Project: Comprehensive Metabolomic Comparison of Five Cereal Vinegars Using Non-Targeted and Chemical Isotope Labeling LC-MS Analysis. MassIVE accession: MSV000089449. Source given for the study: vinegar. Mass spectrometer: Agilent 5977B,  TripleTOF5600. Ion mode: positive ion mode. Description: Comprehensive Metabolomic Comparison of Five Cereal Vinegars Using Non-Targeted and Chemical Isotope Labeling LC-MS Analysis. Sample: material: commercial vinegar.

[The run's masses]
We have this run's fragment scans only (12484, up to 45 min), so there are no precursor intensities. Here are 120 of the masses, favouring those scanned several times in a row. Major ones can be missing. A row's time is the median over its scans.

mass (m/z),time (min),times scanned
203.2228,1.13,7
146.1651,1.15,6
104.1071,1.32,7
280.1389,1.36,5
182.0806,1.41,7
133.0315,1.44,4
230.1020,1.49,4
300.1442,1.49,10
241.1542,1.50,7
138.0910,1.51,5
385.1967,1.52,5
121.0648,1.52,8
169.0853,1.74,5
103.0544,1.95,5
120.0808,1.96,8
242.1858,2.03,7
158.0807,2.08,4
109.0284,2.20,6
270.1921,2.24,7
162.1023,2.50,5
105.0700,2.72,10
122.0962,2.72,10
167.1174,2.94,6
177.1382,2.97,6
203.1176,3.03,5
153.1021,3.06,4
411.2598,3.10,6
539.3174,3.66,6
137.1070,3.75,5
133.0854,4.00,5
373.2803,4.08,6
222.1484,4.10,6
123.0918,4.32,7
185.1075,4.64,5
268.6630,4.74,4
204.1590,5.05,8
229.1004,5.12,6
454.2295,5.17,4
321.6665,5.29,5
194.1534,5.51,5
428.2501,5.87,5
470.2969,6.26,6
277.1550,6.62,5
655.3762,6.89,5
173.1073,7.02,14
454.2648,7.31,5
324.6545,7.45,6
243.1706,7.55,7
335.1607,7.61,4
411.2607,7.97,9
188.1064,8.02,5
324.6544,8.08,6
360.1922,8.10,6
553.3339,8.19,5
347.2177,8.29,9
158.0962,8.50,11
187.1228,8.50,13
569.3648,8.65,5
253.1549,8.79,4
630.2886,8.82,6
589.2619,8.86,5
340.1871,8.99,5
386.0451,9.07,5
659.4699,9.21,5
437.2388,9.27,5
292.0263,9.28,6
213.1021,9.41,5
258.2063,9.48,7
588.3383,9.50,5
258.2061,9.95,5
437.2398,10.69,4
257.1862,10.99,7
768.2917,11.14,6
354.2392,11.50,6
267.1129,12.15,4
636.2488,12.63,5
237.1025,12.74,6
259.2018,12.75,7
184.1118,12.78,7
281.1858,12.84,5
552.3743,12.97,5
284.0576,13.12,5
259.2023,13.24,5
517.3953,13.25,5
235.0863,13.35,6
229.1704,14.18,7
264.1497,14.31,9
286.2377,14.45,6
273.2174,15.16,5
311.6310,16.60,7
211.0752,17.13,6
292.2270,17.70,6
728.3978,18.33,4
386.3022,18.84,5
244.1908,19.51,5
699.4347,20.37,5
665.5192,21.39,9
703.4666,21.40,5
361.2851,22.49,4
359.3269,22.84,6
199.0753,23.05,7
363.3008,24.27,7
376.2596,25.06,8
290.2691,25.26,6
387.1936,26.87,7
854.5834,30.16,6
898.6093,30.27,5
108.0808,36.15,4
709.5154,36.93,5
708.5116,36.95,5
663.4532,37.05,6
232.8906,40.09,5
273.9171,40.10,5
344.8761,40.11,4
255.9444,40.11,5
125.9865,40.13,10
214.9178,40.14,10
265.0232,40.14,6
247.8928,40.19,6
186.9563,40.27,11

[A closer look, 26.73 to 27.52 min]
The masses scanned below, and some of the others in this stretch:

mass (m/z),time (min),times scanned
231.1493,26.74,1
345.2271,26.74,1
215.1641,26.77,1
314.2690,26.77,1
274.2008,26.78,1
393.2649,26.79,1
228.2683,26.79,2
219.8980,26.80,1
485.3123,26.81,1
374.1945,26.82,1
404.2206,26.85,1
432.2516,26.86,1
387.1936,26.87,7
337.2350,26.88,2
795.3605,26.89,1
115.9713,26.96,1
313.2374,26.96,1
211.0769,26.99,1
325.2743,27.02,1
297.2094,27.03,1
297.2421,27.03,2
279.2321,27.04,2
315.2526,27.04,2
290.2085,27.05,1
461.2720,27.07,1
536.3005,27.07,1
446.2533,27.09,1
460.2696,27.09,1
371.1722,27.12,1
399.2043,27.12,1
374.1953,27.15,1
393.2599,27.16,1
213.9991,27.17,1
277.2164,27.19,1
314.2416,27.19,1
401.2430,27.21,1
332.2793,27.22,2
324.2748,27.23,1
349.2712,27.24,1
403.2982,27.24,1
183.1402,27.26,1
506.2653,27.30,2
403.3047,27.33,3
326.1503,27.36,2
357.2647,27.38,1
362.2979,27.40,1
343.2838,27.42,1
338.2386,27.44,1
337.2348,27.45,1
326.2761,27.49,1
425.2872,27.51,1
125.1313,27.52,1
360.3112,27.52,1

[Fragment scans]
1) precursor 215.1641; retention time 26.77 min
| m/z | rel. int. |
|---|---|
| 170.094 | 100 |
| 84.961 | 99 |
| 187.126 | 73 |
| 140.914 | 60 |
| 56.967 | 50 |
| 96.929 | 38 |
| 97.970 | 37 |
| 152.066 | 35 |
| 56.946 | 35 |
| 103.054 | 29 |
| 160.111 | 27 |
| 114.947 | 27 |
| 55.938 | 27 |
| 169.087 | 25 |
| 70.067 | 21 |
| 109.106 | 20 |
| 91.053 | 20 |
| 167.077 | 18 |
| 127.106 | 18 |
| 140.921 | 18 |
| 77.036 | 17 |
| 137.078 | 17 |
Tentative composition C12H23O3+. Much of the strong signal is not assigned to this ion.

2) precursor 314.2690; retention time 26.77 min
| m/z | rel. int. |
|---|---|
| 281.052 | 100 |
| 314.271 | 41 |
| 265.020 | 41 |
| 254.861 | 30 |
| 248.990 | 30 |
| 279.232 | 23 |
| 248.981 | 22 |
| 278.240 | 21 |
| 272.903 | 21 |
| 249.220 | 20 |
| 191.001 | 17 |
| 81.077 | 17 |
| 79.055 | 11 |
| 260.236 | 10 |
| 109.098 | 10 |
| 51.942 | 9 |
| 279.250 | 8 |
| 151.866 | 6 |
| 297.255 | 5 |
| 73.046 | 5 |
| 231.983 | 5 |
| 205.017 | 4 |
Tentative composition C18H36NO3+. Much of the strong signal is not assigned to this ion.

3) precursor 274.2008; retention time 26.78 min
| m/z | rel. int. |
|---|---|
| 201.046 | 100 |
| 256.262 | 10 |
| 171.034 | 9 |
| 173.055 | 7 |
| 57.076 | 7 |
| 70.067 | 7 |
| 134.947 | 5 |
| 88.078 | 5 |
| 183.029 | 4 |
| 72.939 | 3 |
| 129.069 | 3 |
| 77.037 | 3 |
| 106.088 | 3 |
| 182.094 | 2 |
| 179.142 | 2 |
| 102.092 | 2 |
Tentative composition C14H28NO4+. The call may need more than this one scan.

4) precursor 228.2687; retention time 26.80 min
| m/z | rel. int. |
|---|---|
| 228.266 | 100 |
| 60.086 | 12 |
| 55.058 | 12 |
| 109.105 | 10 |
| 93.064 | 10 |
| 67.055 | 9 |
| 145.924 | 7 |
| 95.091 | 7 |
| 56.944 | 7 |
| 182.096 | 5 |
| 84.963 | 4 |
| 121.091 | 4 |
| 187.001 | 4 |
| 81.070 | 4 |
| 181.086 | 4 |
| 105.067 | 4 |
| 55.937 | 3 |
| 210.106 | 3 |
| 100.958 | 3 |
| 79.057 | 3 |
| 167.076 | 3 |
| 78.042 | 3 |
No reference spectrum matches. No confident formula.

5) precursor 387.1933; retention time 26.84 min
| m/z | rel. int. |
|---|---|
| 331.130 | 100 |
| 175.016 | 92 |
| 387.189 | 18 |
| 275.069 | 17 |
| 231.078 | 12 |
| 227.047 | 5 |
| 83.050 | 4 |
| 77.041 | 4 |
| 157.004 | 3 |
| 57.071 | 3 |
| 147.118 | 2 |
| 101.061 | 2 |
Tentative composition C19H32O6P+. Confidence 0.66.
Peaks:
  387.189 = precursor
  331.130 = C15H24O6P+
  275.069 = C11H16O6P+
  231.078 = C10H16O4P+
  227.047 = C10H12O4P+
  175.016 = C6H8O4P+

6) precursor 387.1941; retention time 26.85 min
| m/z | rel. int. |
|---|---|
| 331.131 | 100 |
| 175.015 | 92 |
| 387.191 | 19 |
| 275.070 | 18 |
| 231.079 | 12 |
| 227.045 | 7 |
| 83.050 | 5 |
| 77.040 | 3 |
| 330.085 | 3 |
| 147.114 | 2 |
Tentative composition C21H27N2O5+. Confidence 0.75.
Peaks:
  387.191 = precursor
  331.131 = C17H19N2O5+
  227.045 = C12H7N2O3+
  83.050 = C5H7O+

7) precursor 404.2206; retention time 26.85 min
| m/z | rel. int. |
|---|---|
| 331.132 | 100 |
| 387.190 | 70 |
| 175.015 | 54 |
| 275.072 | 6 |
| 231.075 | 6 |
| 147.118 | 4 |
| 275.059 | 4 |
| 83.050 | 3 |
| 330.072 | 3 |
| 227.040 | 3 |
Reads as metal adduct ion. Confidence 0.57.

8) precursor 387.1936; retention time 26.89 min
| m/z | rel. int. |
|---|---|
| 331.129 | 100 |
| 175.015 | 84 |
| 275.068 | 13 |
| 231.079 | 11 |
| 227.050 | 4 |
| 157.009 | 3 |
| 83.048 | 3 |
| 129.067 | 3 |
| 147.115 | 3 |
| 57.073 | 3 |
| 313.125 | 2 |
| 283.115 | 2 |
Tentative composition C21H27N2O5+. Confidence 0.75.
Peaks:
  331.129 = C17H19N2O5+
  275.068 = C13H11N2O5+

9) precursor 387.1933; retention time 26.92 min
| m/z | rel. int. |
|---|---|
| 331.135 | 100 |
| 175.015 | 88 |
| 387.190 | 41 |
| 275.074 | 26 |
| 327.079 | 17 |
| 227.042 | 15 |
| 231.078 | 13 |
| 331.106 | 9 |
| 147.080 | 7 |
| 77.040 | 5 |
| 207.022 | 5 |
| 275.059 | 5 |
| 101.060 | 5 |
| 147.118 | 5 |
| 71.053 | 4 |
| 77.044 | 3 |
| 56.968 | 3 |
Tentative composition C21H27N2O5+. A better scan would help confirm this. Much of the strong signal is not assigned to this ion.

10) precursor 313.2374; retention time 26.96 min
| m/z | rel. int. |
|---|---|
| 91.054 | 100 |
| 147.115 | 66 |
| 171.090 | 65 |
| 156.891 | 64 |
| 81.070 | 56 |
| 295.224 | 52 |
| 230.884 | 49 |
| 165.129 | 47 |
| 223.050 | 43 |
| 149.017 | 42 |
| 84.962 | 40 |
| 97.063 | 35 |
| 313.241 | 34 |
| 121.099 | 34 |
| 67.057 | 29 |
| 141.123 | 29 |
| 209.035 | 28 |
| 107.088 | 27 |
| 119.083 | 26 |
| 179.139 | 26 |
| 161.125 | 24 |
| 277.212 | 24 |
Composition C18H33O4+; not identified further. Much of the strong signal is not assigned to this ion.

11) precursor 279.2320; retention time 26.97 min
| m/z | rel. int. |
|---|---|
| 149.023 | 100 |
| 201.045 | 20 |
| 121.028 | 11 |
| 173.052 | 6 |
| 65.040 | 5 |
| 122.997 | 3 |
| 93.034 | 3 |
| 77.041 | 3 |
Tentative composition C18H31O2+. The call may need more than this one scan. Much of the strong signal is not assigned to this ion.

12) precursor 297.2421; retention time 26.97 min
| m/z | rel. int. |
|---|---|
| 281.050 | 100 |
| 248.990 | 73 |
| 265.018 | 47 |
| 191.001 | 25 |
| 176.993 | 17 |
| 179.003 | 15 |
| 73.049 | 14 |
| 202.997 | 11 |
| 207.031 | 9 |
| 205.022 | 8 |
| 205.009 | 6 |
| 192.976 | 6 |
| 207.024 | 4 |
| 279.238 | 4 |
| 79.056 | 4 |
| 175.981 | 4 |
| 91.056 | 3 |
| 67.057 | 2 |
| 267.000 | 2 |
Reads as siloxane background ion. Confidence 0.95.

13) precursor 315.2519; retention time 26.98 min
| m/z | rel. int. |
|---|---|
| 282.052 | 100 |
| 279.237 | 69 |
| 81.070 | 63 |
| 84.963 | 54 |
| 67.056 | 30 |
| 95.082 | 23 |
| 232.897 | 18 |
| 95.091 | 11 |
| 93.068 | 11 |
Tentative composition C18H35O4+.

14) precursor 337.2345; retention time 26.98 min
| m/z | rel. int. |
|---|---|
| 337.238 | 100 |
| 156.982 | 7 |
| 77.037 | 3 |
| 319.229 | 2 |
Tentative composition C18H34NaO4+. This ion alone may not settle the call.

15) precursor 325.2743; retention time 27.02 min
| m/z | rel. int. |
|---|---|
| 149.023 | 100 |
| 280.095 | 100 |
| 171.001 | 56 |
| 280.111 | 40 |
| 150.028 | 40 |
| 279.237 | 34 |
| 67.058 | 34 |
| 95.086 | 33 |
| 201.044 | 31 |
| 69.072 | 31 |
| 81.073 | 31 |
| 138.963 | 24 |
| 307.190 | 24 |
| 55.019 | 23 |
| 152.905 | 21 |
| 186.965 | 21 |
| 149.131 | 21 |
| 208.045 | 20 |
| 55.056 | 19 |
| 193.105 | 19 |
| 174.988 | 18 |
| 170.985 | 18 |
Tentative composition C20H37O3+. Much of the strong signal is not assigned to this ion.

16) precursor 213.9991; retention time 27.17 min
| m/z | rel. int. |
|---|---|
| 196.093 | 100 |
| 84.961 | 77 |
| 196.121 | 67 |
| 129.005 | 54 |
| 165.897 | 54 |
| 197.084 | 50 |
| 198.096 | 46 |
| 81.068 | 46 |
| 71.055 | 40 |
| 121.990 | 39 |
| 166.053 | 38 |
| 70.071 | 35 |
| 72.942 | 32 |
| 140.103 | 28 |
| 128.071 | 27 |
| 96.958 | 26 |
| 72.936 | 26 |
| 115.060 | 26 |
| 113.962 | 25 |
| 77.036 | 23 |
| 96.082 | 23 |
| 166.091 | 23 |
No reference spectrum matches. No confident formula.

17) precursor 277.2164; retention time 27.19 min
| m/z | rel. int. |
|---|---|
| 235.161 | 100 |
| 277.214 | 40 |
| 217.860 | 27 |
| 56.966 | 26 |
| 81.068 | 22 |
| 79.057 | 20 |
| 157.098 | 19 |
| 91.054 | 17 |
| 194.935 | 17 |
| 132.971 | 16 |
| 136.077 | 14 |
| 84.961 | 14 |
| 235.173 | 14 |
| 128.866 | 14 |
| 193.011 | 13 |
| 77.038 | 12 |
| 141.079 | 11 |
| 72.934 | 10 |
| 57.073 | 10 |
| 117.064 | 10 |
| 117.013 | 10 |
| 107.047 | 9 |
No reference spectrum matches. No confident formula. By mass alone: 91.054 C7H7+. Possible markers: 91.054 (benzyl or tropylium).

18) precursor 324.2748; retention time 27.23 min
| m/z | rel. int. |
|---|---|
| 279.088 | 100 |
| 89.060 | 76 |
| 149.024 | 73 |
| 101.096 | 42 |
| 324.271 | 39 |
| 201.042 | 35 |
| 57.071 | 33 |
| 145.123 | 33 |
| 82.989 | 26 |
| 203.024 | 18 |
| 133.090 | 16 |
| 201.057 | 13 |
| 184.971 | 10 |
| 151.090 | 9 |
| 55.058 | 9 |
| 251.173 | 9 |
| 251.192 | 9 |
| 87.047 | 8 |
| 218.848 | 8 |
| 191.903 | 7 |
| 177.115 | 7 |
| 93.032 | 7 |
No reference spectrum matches. No confident formula. By mass alone: 89.060 C4H9O2+, 57.071 C4H9+. Possible markers: 89.060 (polyethylene glycol unit).

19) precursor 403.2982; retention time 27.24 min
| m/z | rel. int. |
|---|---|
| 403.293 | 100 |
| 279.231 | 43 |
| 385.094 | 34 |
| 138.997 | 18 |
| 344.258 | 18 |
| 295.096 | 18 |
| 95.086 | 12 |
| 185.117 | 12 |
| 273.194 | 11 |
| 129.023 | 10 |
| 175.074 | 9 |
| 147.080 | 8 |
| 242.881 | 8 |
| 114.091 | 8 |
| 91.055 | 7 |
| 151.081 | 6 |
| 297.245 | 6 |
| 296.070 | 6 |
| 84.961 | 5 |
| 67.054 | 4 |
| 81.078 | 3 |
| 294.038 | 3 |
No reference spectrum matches. No confident formula. By mass alone: 95.086 C7H11+, 91.055 C7H7+, 67.054 C5H7+. Possible markers: 91.055 (benzyl or tropylium).

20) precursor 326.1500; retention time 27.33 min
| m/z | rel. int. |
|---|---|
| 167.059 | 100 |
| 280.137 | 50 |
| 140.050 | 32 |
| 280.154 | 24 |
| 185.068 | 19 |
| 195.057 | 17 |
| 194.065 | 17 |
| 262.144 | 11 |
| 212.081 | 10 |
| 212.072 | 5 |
Ion C18H20N3O3+, likely [M+H]+ of C18H19N3O3; structure open. A better scan would help confirm this. Confidence 0.91.
Peaks:
  212.081 = C12H10N3O+
  212.072 = C13H10NO2+
  167.059 = C11H7N2+
  140.050 = C10H6N+

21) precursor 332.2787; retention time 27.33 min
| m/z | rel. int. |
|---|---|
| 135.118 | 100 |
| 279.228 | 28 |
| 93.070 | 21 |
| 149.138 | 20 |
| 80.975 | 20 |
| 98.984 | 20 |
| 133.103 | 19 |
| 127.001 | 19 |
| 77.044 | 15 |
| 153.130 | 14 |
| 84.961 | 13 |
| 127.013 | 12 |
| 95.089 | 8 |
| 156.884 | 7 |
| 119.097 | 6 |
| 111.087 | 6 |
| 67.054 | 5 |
Tentative composition C18H38NO4+. A better scan would help confirm this.

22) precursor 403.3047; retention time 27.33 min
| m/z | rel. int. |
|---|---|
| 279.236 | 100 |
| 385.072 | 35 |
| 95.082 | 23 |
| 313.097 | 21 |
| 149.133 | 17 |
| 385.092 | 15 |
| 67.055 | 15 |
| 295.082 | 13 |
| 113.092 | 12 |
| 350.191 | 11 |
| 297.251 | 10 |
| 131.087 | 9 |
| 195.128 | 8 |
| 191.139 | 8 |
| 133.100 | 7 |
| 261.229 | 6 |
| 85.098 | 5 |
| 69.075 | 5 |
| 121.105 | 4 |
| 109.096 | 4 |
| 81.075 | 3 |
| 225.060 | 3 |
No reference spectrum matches. No confident formula. By mass alone: 149.133 C11H17+, 131.087 C10H11+, 67.055 C5H7+.

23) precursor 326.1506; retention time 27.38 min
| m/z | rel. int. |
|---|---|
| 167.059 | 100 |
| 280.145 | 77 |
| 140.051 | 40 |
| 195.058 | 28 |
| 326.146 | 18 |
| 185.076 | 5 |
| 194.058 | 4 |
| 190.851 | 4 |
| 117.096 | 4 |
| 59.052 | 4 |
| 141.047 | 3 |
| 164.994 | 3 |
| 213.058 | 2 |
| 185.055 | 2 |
Composition C18H20N3O3+; not identified further. A better scan would help confirm this.

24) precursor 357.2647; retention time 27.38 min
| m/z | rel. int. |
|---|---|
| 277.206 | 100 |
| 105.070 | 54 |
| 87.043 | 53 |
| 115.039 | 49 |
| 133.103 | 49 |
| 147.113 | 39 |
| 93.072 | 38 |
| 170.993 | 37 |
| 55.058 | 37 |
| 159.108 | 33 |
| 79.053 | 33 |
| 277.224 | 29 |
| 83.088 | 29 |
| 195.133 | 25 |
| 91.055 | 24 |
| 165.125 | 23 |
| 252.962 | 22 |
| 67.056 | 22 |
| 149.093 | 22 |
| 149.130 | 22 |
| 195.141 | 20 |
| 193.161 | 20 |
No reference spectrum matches. No confident formula. By mass alone: 115.039 C5H7O3+, 105.070 C8H9+, 91.055 C7H7+, 87.043 C4H7O2+. Possible markers: 91.055 (benzyl or tropylium).

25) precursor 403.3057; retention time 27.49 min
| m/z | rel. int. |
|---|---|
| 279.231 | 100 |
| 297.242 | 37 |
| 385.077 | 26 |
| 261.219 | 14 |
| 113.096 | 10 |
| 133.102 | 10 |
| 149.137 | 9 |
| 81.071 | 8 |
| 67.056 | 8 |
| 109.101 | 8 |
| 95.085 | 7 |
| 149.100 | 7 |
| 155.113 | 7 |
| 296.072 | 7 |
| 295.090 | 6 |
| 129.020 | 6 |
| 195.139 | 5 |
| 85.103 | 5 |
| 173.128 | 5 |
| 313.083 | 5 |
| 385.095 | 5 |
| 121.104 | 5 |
Tentative composition C22H43O6+. Much of the strong signal is not assigned to this ion.

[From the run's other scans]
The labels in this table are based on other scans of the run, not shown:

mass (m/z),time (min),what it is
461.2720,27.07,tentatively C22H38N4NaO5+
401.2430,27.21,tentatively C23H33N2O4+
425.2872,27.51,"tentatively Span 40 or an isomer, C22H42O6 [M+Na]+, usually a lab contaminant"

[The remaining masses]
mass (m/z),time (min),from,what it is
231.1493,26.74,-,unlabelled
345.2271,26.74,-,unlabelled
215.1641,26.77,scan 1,tentatively C12H23O3+ (the spectrum may be mixed)
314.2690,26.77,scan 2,tentatively C18H36NO3+ (the spectrum may be mixed)
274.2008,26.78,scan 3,tentatively C14H28NO4+
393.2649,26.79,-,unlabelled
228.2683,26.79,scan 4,unlabelled
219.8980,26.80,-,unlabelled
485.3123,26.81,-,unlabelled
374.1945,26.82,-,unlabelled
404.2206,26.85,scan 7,probably a metal adduct ion
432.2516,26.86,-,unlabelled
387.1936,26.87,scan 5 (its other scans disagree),tentatively C19H32O6P+
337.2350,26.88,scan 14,tentatively C18H34NaO4+
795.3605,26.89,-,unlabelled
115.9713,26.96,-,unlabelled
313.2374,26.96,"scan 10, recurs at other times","probably C18H33O4+ (the spectrum may be mixed) (perhaps background, or a peak's tail)"
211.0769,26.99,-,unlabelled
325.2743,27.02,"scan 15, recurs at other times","tentatively C20H37O3+ (the spectrum may be mixed) (perhaps background, or a peak's tail)"
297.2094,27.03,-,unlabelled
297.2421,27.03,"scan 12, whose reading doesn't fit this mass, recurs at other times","unlabelled (perhaps background, or a peak's tail)"
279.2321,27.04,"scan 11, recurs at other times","tentatively C18H31O2+ (the spectrum may be mixed) (perhaps background, or a peak's tail)"
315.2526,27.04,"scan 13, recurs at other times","tentatively C18H35O4+ (perhaps background, or a peak's tail)"
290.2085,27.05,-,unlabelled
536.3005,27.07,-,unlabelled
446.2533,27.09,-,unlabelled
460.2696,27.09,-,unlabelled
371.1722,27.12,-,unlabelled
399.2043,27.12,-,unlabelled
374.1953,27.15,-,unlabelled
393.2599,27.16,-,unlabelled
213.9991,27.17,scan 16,unlabelled
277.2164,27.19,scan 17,unlabelled
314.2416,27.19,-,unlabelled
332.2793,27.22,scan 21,tentatively C18H38NO4+
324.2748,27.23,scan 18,unlabelled
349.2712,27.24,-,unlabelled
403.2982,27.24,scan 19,unlabelled
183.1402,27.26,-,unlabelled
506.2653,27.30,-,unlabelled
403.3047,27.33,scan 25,tentatively C22H43O6+ (the spectrum may be mixed)
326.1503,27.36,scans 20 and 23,probably C18H19N3O3 [M+H]+
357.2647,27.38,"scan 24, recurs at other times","unlabelled (perhaps background, or a peak's tail)"
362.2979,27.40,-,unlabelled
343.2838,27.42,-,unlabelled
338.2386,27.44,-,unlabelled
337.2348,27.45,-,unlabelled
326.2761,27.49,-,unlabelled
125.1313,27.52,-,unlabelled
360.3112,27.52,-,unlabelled